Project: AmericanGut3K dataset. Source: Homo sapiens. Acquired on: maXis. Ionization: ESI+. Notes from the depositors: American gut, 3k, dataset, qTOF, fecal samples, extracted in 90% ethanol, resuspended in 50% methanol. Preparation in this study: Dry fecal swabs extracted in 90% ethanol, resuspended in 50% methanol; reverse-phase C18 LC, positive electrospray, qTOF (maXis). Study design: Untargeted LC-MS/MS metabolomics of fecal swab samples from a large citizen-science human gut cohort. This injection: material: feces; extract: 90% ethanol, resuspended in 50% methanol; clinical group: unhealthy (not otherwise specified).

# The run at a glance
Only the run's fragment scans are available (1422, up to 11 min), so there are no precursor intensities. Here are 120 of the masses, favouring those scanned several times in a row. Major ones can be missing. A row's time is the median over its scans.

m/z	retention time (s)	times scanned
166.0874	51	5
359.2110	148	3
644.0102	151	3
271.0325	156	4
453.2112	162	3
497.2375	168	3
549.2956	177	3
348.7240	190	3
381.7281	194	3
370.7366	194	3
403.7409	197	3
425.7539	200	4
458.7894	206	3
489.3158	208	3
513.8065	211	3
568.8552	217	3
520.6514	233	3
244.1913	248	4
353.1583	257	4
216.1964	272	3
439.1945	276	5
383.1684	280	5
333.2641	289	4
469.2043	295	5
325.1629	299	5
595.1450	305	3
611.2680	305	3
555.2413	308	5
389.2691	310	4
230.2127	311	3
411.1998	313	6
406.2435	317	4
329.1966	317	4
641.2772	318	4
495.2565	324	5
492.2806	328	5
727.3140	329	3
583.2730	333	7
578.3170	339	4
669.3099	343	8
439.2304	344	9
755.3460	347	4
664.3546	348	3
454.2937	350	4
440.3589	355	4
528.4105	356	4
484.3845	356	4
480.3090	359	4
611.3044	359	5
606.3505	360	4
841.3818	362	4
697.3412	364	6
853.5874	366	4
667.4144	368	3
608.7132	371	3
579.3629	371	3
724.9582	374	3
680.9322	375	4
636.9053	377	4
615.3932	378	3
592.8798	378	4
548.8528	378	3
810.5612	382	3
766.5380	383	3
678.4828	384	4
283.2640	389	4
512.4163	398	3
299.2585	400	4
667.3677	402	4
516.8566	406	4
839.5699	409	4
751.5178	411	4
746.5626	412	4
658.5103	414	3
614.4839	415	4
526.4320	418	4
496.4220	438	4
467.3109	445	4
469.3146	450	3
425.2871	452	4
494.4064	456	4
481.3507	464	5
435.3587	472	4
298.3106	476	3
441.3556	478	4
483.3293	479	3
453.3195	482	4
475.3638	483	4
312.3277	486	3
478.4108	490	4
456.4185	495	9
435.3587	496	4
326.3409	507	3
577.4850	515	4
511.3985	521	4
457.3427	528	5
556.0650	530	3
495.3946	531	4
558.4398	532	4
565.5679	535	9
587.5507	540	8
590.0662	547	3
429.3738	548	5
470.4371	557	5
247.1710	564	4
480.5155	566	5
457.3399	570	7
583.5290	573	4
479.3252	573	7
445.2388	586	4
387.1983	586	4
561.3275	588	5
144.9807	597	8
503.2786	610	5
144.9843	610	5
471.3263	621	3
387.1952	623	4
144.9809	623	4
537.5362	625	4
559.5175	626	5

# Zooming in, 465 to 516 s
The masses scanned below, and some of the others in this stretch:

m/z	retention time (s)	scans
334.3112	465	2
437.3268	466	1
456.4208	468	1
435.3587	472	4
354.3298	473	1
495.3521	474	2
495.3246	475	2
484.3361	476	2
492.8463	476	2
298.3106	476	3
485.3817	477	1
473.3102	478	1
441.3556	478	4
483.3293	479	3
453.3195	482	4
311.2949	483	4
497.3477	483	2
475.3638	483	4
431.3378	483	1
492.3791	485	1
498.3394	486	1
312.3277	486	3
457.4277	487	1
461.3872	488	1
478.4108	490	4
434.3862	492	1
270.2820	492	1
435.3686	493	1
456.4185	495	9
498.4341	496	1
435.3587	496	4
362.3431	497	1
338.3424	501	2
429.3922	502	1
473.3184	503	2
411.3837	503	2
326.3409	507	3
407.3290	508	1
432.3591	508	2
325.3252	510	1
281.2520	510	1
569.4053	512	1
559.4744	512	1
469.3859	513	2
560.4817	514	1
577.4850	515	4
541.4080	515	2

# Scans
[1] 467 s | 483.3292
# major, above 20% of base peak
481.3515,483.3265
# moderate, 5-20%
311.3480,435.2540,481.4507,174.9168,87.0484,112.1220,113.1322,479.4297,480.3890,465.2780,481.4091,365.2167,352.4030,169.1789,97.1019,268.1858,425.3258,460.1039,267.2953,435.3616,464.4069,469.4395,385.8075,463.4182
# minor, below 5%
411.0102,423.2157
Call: Low-mass fragments fit 113.1322 C8H17+, 97.1019 C7H13+. No formula scored well. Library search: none.

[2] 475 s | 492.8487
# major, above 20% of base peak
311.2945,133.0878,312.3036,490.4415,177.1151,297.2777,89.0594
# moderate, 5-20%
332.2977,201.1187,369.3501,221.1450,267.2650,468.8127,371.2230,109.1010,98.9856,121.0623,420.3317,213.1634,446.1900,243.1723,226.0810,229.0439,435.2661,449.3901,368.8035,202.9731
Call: Low-mass fragments fit 109.1010 C8H13+, 89.0594 C4H9O2+. Often a marker: 89.0594 (polyethylene glycol unit); isomers are possible. No formula scored well. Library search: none.

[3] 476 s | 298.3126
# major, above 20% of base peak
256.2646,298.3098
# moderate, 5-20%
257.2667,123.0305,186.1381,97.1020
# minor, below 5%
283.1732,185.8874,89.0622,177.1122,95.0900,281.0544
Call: The ion is C19H40NO+. This scan alone may not settle the call.

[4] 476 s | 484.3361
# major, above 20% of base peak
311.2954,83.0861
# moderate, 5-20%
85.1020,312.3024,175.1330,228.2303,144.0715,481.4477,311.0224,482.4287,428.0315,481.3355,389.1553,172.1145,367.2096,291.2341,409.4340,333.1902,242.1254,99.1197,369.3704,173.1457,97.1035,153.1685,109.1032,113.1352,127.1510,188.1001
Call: Low-mass fragments fit 85.1020 C6H13+, 83.0861 C6H11+. No formula scored well. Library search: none.

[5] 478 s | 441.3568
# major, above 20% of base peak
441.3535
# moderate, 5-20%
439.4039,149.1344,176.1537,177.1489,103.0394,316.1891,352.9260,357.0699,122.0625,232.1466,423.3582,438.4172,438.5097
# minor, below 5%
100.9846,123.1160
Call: Ion formula probably C26H49O5+. This scan alone may not settle the call.

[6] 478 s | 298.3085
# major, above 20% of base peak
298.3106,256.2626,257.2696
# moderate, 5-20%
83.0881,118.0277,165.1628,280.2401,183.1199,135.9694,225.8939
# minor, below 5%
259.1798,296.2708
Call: Ion C19H40NO+, likely [M+H]+ of C19H39NO; structure open. (p = 0.91). Class: Fatty Acyls. This scan alone may not settle the call.
Ranked candidates for C19H39NO [M+H]+:
  Hexadecanoic acid propylamide, CCCCCCCCCCCCCCCC(=O)NCCC: 20%
  N,N-dimethylheptadecanamide, CCCCCCCCCCCCCCCCC(=O)N(C)C: 10%
  other: 70%
Fragment ions:
  m/z 298.3106 C19H40NO+ precursor
  m/z 256.2626 C16H34NO+ (loss of C3H6)

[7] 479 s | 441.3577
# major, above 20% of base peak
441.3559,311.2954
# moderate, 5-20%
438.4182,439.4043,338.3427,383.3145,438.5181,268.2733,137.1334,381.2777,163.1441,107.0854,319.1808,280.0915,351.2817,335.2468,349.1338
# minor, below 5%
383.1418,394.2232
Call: Ion formula probably C26H49O5+. This scan alone may not settle the call.

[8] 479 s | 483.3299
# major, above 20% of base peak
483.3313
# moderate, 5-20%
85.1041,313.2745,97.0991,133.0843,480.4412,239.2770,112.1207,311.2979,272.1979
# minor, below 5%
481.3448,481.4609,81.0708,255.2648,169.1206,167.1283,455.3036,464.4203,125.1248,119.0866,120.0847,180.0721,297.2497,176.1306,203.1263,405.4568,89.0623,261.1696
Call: Ion formula probably C25H48NaO7+. Another ion of the same compound would help confirm this.

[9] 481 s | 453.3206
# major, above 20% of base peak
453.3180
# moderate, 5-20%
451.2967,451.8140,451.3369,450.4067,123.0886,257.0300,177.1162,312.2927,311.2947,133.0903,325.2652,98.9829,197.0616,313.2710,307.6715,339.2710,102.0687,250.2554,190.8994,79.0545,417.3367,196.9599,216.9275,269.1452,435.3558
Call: Ion formula probably C26H45O6+. This scan alone may not settle the call.

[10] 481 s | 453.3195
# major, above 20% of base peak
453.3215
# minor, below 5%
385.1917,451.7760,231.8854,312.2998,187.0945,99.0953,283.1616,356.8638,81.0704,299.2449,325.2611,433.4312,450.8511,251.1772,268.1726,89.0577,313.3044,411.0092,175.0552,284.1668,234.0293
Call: Ion formula probably C26H45O6+. This scan alone may not settle the call.

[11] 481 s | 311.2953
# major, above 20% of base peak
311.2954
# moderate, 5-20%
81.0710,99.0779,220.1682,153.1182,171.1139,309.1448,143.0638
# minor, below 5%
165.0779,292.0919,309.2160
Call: Ion formula probably C20H39O2+.

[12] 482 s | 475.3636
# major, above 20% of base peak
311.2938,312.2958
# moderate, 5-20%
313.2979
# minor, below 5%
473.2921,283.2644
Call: Ion formula probably C26H51O7+. This scan alone may not settle the call. (p = 0.89).
Fragment ions:
  m/z 311.2938 C20H39O2+ (loss of C6H12O5)
  m/z 283.2644 C18H35O2+ (loss of C8H16O5)

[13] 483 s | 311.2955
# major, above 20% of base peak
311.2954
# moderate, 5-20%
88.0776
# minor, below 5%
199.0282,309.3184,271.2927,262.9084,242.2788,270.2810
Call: The ion is C20H39O2+. This scan alone may not settle the call.

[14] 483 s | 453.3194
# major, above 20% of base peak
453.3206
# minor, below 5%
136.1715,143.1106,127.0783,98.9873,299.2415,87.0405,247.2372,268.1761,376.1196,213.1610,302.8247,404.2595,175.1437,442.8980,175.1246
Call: Ion formula probably C24H46NaO6+. This scan alone may not settle the call.

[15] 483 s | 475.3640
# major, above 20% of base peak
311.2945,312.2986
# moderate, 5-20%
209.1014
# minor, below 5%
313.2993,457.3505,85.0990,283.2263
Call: [M+H]+ of C26H50O7; a weak lead is 2-[2-[2-(2-octadecanoyloxyethoxy)ethoxy]ethoxy]acetic acid, CCCCCCCCCCCCCCCCCC(=O)OCCOCCOCCOCC(=O)O or something close to it. (p = 0.66).
Fragment ions:
  m/z 311.2945 C20H39O2+ (loss of C6H12O5)
  m/z 209.1014 C8H17O6+

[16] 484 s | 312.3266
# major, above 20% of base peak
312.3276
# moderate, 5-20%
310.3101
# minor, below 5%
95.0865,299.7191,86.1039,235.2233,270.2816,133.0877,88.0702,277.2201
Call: Ion formula probably C20H42NO+.

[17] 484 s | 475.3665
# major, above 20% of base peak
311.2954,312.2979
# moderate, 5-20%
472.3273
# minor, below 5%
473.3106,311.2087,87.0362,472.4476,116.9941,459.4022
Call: [M+H]+ of C26H50O7; a weak lead is 2-[2-[2-(2-octadecanoyloxyethoxy)ethoxy]ethoxy]acetic acid, CCCCCCCCCCCCCCCCCC(=O)OCCOCCOCCOCC(=O)O or something close to it. (p = 0.66).
Fragment ions:
  m/z 311.2954 C20H39O2+ (loss of C6H12O5)

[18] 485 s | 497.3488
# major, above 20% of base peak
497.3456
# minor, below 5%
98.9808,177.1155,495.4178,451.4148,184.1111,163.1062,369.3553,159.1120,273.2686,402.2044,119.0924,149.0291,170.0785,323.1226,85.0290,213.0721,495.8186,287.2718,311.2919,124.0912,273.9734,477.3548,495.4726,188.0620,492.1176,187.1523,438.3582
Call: Appears at about the same time as scan 15, and together they fit one molecule, C26H50O7, as [M+H]+ there and [M+Na]+ here. From this scan alone: Ion formula probably C28H49O7+. This scan alone may not settle the call.

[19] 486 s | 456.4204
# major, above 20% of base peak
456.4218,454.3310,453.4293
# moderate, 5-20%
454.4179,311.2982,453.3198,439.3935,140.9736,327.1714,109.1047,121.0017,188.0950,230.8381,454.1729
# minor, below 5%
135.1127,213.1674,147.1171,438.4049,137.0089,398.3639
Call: Mass differences fit NH3 to 439.3935. Low-mass fragments fit 147.1171 C11H15+. No formula scored well. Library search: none.

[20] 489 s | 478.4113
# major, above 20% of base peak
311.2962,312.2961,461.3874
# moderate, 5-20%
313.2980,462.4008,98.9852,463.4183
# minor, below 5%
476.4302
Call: The ion is C26H56NO6+. Some main peaks are unassigned, so the spectrum may be mixed.

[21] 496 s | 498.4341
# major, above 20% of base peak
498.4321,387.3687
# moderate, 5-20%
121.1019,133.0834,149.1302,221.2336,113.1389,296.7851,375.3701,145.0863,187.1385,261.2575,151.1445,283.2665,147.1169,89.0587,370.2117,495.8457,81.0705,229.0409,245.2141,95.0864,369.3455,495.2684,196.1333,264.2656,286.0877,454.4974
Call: Low-mass fragments fit 147.1169 C11H15+, 145.0863 C7H13O3+, 121.1019 C9H13+, 89.0587 C4H9O2+, 81.0705 C6H9+. Often a marker: 89.0587 (polyethylene glycol unit); isomers are possible. No formula scored well. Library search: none.

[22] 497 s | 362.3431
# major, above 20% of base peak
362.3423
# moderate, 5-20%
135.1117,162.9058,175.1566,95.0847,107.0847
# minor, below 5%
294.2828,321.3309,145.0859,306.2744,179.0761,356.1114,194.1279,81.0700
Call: Ion formula probably C24H44NO+. This scan alone may not settle the call.

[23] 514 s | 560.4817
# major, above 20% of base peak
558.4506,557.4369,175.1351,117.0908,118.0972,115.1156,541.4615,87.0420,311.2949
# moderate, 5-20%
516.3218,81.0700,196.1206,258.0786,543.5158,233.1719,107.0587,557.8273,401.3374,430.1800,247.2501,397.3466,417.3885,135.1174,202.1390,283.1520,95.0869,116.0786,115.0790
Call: Low-mass fragments fit 135.1174 C10H15+, 118.0972 C4H12N3O+, 81.0700 C6H9+. No formula scored well. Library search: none.

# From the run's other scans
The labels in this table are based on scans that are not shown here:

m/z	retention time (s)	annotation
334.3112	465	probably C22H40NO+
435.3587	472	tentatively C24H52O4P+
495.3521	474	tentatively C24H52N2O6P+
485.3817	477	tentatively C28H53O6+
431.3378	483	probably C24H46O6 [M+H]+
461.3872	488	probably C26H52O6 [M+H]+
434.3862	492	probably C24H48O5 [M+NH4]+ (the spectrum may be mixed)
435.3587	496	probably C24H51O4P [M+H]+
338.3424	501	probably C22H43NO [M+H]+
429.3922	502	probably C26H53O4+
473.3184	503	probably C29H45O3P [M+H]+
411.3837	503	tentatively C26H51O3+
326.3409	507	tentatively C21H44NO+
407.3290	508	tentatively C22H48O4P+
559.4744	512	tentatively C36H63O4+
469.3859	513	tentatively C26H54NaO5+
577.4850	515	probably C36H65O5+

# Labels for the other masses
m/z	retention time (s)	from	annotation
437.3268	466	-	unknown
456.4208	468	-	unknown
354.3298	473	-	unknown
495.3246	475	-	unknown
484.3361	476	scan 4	unknown
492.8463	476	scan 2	unknown
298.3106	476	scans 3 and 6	probably C19H39NO [M+H]+
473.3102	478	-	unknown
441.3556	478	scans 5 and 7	tentatively C26H49O5+
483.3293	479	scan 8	tentatively C25H48NaO7+
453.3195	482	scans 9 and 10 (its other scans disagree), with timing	tentatively C26H45O6+, though it may just be [M+Na]+ of the molecule that gives 431.3378 (C24H46O6)
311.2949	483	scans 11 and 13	tentatively C20H39O2+
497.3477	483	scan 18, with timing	tentatively C28H49O7+, though it may just be [M+Na]+ of the molecule that gives 475.3638 (C26H50O7), usually a lab contaminant
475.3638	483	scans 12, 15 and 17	tentatively 2-[2-[2-(2-octadecanoyloxyethoxy)ethoxy]ethoxy]acetic acid or an isomer, C26H50O7 [M+H]+, usually a lab contaminant
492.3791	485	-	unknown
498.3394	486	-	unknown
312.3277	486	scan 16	tentatively C20H42NO+
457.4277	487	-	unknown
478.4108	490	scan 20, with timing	probably [M+NH4]+ of the molecule that gives 461.3872 (C26H52O6)
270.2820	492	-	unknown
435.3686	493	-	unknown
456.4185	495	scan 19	unknown
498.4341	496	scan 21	unknown
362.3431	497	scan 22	tentatively C24H44NO+
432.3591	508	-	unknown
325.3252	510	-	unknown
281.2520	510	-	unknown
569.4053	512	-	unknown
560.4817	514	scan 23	unknown
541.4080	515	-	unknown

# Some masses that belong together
- At 488 s, 2 masses probably come from one molecule, C26H52O6: 461.3872 [M+H]+ and 478.4108 [M+NH4]+.